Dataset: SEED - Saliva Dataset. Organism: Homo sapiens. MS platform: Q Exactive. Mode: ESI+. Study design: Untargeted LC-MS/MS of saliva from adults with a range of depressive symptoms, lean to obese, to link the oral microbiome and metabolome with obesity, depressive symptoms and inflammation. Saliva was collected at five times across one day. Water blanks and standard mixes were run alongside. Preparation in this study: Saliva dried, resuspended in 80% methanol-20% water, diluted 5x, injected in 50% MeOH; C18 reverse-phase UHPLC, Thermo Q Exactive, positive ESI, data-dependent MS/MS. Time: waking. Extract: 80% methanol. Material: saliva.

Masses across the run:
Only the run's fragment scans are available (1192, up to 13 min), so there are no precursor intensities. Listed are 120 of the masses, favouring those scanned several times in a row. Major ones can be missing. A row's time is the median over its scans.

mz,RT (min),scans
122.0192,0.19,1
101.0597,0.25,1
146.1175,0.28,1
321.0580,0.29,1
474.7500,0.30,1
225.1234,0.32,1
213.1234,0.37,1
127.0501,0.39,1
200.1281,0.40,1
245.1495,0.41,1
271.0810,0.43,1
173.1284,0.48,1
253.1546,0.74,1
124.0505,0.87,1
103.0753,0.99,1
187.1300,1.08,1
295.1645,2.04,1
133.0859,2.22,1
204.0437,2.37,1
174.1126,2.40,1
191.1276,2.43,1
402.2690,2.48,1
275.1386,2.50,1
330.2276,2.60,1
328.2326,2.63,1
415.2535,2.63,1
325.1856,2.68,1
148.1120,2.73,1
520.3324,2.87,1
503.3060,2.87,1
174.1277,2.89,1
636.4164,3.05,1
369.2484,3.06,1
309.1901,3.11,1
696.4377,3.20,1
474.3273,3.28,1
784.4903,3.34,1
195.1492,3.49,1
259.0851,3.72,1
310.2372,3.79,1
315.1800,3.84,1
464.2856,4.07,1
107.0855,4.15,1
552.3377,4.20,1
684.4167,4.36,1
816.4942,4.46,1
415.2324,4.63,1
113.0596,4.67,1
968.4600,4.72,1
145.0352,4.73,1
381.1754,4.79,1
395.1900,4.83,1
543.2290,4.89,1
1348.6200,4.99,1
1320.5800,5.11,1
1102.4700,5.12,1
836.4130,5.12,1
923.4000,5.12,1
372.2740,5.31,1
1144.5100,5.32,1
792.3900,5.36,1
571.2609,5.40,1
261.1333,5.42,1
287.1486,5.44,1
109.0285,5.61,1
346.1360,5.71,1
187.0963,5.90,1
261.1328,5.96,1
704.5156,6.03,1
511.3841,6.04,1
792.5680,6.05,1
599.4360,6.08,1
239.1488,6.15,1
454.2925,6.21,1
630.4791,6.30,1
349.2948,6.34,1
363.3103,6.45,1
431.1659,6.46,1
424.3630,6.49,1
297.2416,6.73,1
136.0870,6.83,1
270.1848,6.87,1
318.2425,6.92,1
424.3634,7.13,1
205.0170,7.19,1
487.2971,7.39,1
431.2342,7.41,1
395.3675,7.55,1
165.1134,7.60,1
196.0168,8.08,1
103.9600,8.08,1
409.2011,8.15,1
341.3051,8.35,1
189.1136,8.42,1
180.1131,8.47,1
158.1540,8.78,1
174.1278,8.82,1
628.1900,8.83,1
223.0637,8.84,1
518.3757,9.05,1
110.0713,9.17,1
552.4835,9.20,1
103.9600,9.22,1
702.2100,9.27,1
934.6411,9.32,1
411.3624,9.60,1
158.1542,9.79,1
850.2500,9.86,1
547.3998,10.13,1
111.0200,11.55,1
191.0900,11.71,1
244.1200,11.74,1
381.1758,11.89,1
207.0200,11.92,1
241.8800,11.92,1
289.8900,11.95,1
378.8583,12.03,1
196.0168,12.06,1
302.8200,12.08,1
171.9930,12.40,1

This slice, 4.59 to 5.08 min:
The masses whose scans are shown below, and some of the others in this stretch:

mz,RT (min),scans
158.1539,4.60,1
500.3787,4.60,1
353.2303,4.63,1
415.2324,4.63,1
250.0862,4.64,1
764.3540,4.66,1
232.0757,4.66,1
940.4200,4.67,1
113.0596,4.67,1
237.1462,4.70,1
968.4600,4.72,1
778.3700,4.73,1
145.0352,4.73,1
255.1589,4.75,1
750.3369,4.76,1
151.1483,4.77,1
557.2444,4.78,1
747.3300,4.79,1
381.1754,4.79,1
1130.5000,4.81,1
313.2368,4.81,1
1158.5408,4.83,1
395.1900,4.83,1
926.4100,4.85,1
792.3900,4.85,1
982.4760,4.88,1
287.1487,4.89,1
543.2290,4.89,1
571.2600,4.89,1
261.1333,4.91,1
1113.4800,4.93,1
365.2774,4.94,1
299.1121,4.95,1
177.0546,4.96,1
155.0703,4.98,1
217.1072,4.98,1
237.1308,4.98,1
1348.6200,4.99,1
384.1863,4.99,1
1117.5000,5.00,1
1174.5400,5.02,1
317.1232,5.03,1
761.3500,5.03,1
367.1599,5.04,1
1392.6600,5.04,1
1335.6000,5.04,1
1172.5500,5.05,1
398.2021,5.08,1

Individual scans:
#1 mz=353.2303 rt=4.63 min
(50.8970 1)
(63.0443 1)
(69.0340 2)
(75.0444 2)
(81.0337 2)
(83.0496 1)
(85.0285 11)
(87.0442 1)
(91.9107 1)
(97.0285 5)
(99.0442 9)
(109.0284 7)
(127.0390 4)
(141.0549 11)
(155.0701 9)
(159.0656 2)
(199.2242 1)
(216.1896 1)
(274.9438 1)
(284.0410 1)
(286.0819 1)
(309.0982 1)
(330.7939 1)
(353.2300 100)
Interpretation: Fragments with one fitting formula: 159.0656 C7H11O4+, 155.0701 C8H11O3+, 141.0549 C7H9O3+, 127.0390 C6H7O3+, 109.0284 C6H5O2+, 99.0442 C5H7O2+, 97.0285 C5H5O2+, 87.0442 C4H7O2+, 85.0285 C4H5O2+, 83.0496 C5H7O+, 81.0337 C5H5O+, 75.0444 C3H7O2+, 69.0340 C4H5O+, 63.0443 C2H7O2+.

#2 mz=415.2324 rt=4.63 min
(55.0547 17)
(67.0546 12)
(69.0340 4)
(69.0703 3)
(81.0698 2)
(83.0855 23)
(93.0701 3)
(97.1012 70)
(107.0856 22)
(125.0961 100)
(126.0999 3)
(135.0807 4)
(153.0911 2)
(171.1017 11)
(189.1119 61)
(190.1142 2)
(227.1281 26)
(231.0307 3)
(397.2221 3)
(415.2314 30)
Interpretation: The ion is C21H35O8+. (p = 0.94).
Annotated peaks: m/z 415.2314 C21H35O8+ (precursor); m/z 227.1281 C12H19O4+; m/z 189.1119 C9H17O4+; m/z 171.1017 C9H15O3+; m/z 135.0807 C9H11O+; m/z 125.0961 C8H13O+; m/z 107.0856 C8H11+; m/z 97.1012 C7H13+; m/z 83.0855 C6H11+; m/z 67.0546 C5H7+; m/z 55.0547 C4H7+

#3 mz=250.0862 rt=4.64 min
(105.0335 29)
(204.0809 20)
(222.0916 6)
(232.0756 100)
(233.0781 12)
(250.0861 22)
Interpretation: Tentatively 2-Cyano-3,3-diphenylacrylic acid, N#CC(C(=O)O)=C(c1ccccc1)c1ccccc1 (C16H11NO2, [M+H]+). (p = 0.68).
Annotated peaks: m/z 250.0861 C16H12NO2+ (precursor); m/z 232.0756 C16H10NO+ (loss of H2O); m/z 222.0916 C15H12NO+ (loss of CO); m/z 204.0809 C15H10N+ (loss of CH2O2); m/z 105.0335 C7H5O+
Ranked candidates for C16H11NO2 [M+H]+: 2-Cyano-3,3-diphenylacrylic acid, N#CC(C(=O)O)=C(c1ccccc1)c1ccccc1, p=68%; something else, p=32%

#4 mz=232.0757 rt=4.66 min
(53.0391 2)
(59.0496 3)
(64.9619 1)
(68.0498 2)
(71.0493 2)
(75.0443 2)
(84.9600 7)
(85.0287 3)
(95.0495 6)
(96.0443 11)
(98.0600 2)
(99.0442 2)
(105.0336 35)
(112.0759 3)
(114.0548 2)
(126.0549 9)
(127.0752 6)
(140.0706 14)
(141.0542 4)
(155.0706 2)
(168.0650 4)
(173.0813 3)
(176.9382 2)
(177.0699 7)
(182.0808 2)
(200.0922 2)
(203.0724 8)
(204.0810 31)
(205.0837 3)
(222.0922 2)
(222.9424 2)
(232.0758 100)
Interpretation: The ion is C16H10NO+. This ion alone may not settle the call. (p = 0.98).
Annotated peaks: m/z 232.0758 C16H10NO+ (precursor); m/z 204.0810 C15H10N+ (loss of CO); m/z 203.0724 C15H9N+•; m/z 177.0699 C14H9+ (loss of C2HNO); m/z 105.0336 C7H5O+

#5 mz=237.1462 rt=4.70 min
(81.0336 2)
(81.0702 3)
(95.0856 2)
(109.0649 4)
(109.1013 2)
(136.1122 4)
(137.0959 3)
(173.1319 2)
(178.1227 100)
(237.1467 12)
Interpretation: The ion is C12H22NaO3+. This ion alone may not settle the call. Some main peaks are unassigned, so the spectrum may be mixed.

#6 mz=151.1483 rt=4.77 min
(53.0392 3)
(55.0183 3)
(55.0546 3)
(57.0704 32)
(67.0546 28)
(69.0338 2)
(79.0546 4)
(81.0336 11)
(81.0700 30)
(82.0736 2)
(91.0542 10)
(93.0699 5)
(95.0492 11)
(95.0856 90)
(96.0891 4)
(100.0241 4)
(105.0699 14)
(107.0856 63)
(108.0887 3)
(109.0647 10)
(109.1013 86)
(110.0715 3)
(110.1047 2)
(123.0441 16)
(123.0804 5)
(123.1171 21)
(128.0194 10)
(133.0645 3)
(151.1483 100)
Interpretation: The ion is C11H19+. (p = 1.00).
Annotated peaks: m/z 151.1483 C11H19+ (precursor); m/z 123.1171 C9H15+ (loss of C2H4); m/z 109.1013 C8H13+ (loss of C3H6); m/z 107.0856 C8H11+ (loss of C3H8); m/z 95.0856 C7H11+ (loss of C4H8); m/z 93.0699 C7H9+ (loss of C4H10); m/z 81.0700 C6H9+ (loss of C5H10); m/z 79.0546 C6H7+ (loss of C5H12); m/z 67.0546 C5H7+ (loss of C6H12); m/z 57.0704 C4H9+ (loss of C7H10)

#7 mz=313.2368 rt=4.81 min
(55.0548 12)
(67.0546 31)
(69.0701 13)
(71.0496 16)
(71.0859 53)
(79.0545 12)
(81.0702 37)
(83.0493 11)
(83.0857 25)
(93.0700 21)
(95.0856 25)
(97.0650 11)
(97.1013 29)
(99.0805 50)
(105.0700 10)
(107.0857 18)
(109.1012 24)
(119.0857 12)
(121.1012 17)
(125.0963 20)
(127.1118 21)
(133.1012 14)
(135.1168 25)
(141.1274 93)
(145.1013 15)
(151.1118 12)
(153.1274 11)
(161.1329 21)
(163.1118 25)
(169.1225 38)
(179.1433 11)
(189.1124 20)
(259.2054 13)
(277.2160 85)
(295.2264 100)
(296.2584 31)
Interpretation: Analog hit: FA 18:2;O | [M+H]+ | delta +15.9949 | +O. Likely C18H32O4, observed as [M+H]+. The formula is firmer than the structure.
Annotated peaks: m/z 295.2264 C18H31O3+ (loss of H2O); m/z 277.2160 C18H29O2+ (loss of 2 H2O); m/z 259.2054 C18H27O+ (loss of 3 H2O); m/z 179.1433 C12H19O+; m/z 169.1225 C10H17O2+; m/z 163.1118 C11H15O+; m/z 161.1329 C12H17+; m/z 153.1274 C10H17O+; m/z 151.1118 C10H15O+; m/z 145.1013 C11H13+; m/z 135.1168 C10H15+; m/z 133.1012 C10H13+; m/z 127.1118 C8H15O+; m/z 125.0963 C8H13O+; m/z 121.1012 C9H13+; m/z 119.0857 C9H11+; m/z 109.1012 C8H13+; m/z 107.0857 C8H11+; m/z 105.0700 C8H9+; m/z 99.0805 C6H11O+; m/z 97.1013 C7H13+; m/z 97.0650 C6H9O+; m/z 95.0856 C7H11+; m/z 93.0700 C7H9+; m/z 83.0857 C6H11+; m/z 83.0493 C5H7O+; m/z 81.0702 C6H9+; m/z 79.0545 C6H7+; m/z 71.0859 C5H11+; m/z 71.0496 C4H7O+; m/z 69.0701 C5H9+; m/z 67.0546 C5H7+; m/z 55.0548 C4H7+

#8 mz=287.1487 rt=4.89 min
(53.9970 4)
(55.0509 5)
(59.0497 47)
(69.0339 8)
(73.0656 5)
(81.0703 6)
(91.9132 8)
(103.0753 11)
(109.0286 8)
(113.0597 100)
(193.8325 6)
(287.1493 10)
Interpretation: Ion formula probably C14H23O6+. (p = 0.65).
Annotated peaks: m/z 287.1493 C14H23O6+ (precursor); m/z 113.0597 C6H9O2+; m/z 109.0286 C6H5O2+; m/z 103.0753 C5H11O2+; m/z 81.0703 C6H9+; m/z 73.0656 C4H9O+; m/z 69.0339 C4H5O+; m/z 59.0497 C3H7O+
Ranked candidates for C14H22O6 [M+H]+: C=C(C)C(=O)OCCOCCOCCOC(=O)C(=C)C, p=41%; something else, p=59%

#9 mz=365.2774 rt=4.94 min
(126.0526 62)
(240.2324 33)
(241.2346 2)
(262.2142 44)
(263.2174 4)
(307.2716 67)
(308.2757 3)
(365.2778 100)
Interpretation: Lauramidopropyl betaine, CCCCCCCCCCCC(=O)NCCC[N+](C)(C)CC(=O)[O-] or a close isomer (C19H38N2O3, [M+Na]+). (p = 0.94). Class: Carboxylic acids and derivatives.
Annotated peaks: m/z 365.2778 C19H38N2NaO3+ (precursor); m/z 307.2716 C17H36N2NaO+ (loss of C2H2O2); m/z 262.2142 C15H29NNaO+; m/z 240.2324 C15H30NO+; m/z 126.0526 C4H9NNaO2+

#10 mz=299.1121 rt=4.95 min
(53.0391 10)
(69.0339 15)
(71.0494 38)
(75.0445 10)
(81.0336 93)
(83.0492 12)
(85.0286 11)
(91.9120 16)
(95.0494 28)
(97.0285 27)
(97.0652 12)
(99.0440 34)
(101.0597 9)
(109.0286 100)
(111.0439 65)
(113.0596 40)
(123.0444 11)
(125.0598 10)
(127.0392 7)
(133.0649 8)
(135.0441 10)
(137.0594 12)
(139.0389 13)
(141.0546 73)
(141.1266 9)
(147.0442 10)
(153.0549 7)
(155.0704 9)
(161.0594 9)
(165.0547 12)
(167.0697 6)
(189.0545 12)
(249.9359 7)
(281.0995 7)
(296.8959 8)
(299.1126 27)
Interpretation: Ion formula probably C14H19O7+. (p = 0.56).
Annotated peaks: m/z 299.1126 C14H19O7+ (precursor); m/z 189.0545 C11H9O3+; m/z 167.0697 C9H11O3+; m/z 165.0547 C9H9O3+; m/z 161.0594 C10H9O2+; m/z 155.0704 C8H11O3+; m/z 153.0549 C8H9O3+; m/z 147.0442 C9H7O2+; m/z 141.0546 C7H9O3+; m/z 139.0389 C7H7O3+; m/z 137.0594 C8H9O2+; m/z 135.0441 C8H7O2+; m/z 133.0649 C9H9O+; m/z 127.0392 C6H7O3+; m/z 125.0598 C7H9O2+; m/z 123.0444 C7H7O2+; m/z 113.0596 C6H9O2+; m/z 111.0439 C6H7O2+; m/z 109.0286 C6H5O2+; m/z 101.0597 C5H9O2+; m/z 99.0440 C5H7O2+; m/z 97.0652 C6H9O+; m/z 97.0285 C5H5O2+; m/z 95.0494 C6H7O+; m/z 85.0286 C4H5O2+; m/z 83.0492 C5H7O+; m/z 81.0336 C5H5O+; m/z 75.0445 C3H7O2+; m/z 71.0494 C4H7O+; m/z 69.0339 C4H5O+; m/z 53.0391 C4H5+

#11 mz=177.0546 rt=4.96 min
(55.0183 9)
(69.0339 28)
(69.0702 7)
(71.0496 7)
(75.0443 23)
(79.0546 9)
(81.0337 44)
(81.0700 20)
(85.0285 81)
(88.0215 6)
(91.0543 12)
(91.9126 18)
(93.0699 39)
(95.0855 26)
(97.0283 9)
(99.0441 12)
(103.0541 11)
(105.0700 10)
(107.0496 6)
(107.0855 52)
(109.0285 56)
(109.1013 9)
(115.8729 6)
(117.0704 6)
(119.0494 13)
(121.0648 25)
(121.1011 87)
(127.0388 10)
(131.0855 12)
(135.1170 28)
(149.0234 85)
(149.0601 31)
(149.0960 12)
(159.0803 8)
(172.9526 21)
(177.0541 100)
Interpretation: The ion is C10H9O3+. (p = 0.98).
Annotated peaks: m/z 177.0541 C10H9O3+ (precursor); m/z 149.0601 C9H9O2+ (loss of CO); m/z 149.0234 C8H5O3+ (loss of C2H4); m/z 127.0388 C6H7O3+ (loss of C4H2); m/z 121.0648 C8H9O+ (loss of C2O2); m/z 119.0494 C8H7O+ (loss of C2H2O2); m/z 109.0285 C6H5O2+ (loss of C4H4O); m/z 107.0496 C7H7O+ (loss of C3H2O2); m/z 105.0700 C8H9+ (loss of C2O3); m/z 103.0541 C8H7+ (loss of C2H2O3); m/z 97.0283 C5H5O2+ (loss of C5H4O); m/z 93.0699 C7H9+ (loss of C3O3); m/z 91.0543 C7H7+ (loss of C3H2O3); m/z 85.0285 C4H5O2+ (loss of C6H4O); m/z 81.0337 C5H5O+ (loss of C5H4O2); m/z 79.0546 C6H7+ (loss of C4H2O3); m/z 69.0339 C4H5O+; m/z 55.0183 C3H3O+

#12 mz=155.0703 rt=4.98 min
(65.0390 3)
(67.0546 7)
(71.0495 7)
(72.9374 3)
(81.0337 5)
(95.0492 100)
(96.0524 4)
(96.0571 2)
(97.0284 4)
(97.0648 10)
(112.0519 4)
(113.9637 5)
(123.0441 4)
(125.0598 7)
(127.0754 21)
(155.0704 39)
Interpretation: The ion is C8H11O3+. (p = 1.00).
Annotated peaks: m/z 155.0704 C8H11O3+ (precursor); m/z 127.0754 C7H11O2+ (loss of CO); m/z 125.0598 C7H9O2+ (loss of CH2O); m/z 123.0441 C7H7O2+ (loss of CH4O); m/z 97.0648 C6H9O+ (loss of C2H2O2); m/z 97.0284 C5H5O2+ (loss of C3H6O); m/z 95.0492 C6H7O+ (loss of C2H4O2); m/z 81.0337 C5H5O+ (loss of C3H6O2); m/z 71.0495 C4H7O+ (loss of C4H4O2); m/z 67.0546 C5H7+ (loss of C3H4O3)

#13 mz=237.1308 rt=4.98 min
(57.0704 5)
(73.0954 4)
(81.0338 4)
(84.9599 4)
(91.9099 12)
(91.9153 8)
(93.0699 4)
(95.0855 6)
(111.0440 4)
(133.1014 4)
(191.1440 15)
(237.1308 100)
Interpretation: Likely formula C14H20OS ([M+H]+, ion C14H21OS+). A better scan would help confirm this. (p = 0.75).
Annotated peaks: m/z 237.1308 C14H21OS+ (precursor); m/z 191.1440 C13H19O+ (loss of CH2S); m/z 133.1014 C10H13+; m/z 95.0855 C7H11+; m/z 93.0699 C7H9+; m/z 81.0338 C5H5O+; m/z 57.0704 C4H9+

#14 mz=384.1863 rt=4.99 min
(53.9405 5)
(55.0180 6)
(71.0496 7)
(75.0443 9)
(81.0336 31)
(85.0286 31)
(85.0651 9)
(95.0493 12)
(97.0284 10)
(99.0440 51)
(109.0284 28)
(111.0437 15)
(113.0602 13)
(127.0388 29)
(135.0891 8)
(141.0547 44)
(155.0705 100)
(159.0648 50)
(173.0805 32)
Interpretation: Likely formula C15H26O10 ([M+NH4]+, ion C15H30NO10+). (p = 0.86).
Annotated peaks: m/z 173.0805 C8H13O4+; m/z 159.0648 C7H11O4+; m/z 155.0705 C8H11O3+; m/z 141.0547 C7H9O3+; m/z 127.0388 C6H7O3+; m/z 113.0602 C6H9O2+; m/z 111.0437 C6H7O2+; m/z 109.0284 C6H5O2+; m/z 99.0440 C5H7O2+; m/z 97.0284 C5H5O2+; m/z 95.0493 C6H7O+; m/z 85.0651 C5H9O+; m/z 85.0286 C4H5O2+; m/z 81.0336 C5H5O+; m/z 75.0443 C3H7O2+; m/z 71.0496 C4H7O+; m/z 55.0180 C3H3O+

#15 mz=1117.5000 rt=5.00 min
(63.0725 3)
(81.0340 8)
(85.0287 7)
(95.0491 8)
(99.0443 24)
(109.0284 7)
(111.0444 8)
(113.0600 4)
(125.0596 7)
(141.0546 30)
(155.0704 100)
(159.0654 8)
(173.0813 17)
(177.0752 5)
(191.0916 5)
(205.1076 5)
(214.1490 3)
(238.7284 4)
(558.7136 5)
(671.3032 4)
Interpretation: Ion formula probably C60H77O20+. (p = 0.51).
Annotated peaks: m/z 205.1076 C9H17O5+; m/z 191.0916 C8H15O5+; m/z 177.0752 C7H13O5+; m/z 173.0813 C8H13O4+; m/z 159.0654 C7H11O4+; m/z 155.0704 C8H11O3+; m/z 141.0546 C7H9O3+; m/z 125.0596 C7H9O2+; m/z 111.0444 C6H7O2+; m/z 109.0284 C6H5O2+; m/z 99.0443 C5H7O2+; m/z 95.0491 C6H7O+; m/z 85.0287 C4H5O2+; m/z 81.0340 C5H5O+

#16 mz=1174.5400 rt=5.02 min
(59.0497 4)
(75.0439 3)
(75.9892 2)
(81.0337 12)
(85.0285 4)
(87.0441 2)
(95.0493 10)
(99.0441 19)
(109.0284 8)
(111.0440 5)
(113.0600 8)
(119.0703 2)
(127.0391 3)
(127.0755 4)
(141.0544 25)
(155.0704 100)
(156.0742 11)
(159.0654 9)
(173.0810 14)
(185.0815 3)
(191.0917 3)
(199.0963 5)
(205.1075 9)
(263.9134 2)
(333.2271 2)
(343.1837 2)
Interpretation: Fragments with one fitting formula: 173.0810 C8H13O4+, 159.0654 C7H11O4+, 155.0704 C8H11O3+, 141.0544 C7H9O3+, 113.0600 C6H9O2+, 111.0440 C6H7O2+, 109.0284 C6H5O2+, 99.0441 C5H7O2+, 95.0493 C6H7O+, 81.0337 C5H5O+.

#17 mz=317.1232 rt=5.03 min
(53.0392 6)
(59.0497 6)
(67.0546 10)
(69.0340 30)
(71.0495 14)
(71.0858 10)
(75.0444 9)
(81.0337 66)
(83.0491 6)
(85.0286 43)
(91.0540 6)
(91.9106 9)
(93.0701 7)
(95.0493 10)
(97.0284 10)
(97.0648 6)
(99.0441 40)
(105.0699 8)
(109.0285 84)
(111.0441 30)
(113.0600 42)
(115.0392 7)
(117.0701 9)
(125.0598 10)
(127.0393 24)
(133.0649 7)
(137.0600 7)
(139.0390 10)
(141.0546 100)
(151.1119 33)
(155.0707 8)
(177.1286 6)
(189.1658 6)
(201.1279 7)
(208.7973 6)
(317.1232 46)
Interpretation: Ion formula probably C14H21O8+. (p = 0.81).
Annotated peaks: m/z 317.1232 C14H21O8+ (precursor); m/z 155.0707 C8H11O3+; m/z 151.1119 C10H15O+; m/z 141.0546 C7H9O3+; m/z 139.0390 C7H7O3+; m/z 137.0600 C8H9O2+; m/z 133.0649 C9H9O+; m/z 127.0393 C6H7O3+; m/z 125.0598 C7H9O2+; m/z 117.0701 C9H9+; m/z 115.0392 C5H7O3+; m/z 113.0600 C6H9O2+; m/z 111.0441 C6H7O2+; m/z 109.0285 C6H5O2+; m/z 105.0699 C8H9+; m/z 99.0441 C5H7O2+; m/z 97.0648 C6H9O+; m/z 97.0284 C5H5O2+; m/z 95.0493 C6H7O+; m/z 93.0701 C7H9+; m/z 91.0540 C7H7+; m/z 85.0286 C4H5O2+; m/z 83.0491 C5H7O+; m/z 81.0337 C5H5O+; m/z 75.0444 C3H7O2+; m/z 71.0858 C5H11+; m/z 71.0495 C4H7O+; m/z 69.0340 C4H5O+; m/z 67.0546 C5H7+; m/z 59.0497 C3H7O+; m/z 53.0392 C4H5+

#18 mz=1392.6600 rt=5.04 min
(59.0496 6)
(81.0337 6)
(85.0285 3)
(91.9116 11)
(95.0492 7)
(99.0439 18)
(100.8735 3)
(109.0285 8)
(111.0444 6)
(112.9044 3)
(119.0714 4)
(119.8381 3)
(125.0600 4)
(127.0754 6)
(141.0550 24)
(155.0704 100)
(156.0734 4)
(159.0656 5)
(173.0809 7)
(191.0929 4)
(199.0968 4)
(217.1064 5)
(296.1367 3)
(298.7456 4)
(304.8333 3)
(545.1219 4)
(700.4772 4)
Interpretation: Fragments with one fitting formula: 173.0809 C8H13O4+, 159.0656 C7H11O4+, 155.0704 C8H11O3+, 141.0550 C7H9O3+, 127.0754 C7H11O2+, 111.0444 C6H7O2+, 109.0285 C6H5O2+, 99.0439 C5H7O2+, 95.0492 C6H7O+, 81.0337 C5H5O+, 59.0496 C3H7O+.

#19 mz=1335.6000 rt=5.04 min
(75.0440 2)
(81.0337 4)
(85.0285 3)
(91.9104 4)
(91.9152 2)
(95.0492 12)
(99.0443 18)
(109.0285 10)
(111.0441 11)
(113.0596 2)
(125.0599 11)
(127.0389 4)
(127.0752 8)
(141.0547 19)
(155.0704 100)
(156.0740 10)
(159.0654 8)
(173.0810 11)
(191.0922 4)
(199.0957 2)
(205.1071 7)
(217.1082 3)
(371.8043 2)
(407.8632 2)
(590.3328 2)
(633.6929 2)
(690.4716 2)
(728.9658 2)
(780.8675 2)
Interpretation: Fragments with one fitting formula: 173.0810 C8H13O4+, 159.0654 C7H11O4+, 155.0704 C8H11O3+, 141.0547 C7H9O3+, 127.0752 C7H11O2+, 125.0599 C7H9O2+, 111.0441 C6H7O2+, 109.0285 C6H5O2+, 99.0443 C5H7O2+, 95.0492 C6H7O+.

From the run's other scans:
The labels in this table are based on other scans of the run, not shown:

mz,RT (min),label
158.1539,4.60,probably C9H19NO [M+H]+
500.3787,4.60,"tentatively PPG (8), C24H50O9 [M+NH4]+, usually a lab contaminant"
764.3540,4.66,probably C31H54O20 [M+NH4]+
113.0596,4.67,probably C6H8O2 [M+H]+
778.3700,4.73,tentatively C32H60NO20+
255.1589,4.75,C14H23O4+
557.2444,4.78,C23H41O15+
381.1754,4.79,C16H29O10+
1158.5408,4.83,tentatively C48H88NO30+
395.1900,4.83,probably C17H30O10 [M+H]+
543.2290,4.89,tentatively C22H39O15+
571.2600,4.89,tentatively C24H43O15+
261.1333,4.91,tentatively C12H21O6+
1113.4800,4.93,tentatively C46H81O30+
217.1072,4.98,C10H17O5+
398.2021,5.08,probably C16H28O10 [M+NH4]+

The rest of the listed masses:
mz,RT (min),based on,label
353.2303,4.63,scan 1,unknown
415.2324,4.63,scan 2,C21H35O8+
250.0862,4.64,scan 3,"tentatively 2-Cyano-3,3-diphenylacrylic acid, C16H11NO2 [M+H]+"
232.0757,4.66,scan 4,probably C16H10NO+
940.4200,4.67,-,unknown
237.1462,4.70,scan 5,probably C12H22NaO3+ (the spectrum may be mixed)
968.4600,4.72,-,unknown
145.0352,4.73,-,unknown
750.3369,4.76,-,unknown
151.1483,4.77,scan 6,C11H19+
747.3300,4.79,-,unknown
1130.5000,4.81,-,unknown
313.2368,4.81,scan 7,probably C18H32O4 [M+H]+
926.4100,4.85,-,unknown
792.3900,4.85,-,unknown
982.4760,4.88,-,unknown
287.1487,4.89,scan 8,tentatively C14H23O6+
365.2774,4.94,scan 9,"Lauramidopropyl betaine or an isomer, C19H38N2O3 [M+Na]+, usually a lab contaminant"
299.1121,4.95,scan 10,tentatively C14H19O7+
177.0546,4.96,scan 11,C10H9O3+
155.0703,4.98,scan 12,C8H11O3+
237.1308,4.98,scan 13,probably C14H20OS [M+H]+
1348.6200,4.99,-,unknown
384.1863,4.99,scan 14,probably C15H26O10 [M+NH4]+
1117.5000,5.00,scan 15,tentatively C60H77O20+
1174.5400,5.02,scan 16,unknown
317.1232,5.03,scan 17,tentatively C14H21O8+
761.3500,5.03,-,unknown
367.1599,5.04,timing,probably [M+H]+ of the molecule that gives 384.1863 (C15H26O10)
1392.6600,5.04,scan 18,unknown
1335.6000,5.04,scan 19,unknown
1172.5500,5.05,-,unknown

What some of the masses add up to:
- At 4.99 min, 2 masses probably come from one molecule, C15H26O10: 384.1863 [M+NH4]+ and 367.1599 [M+H]+.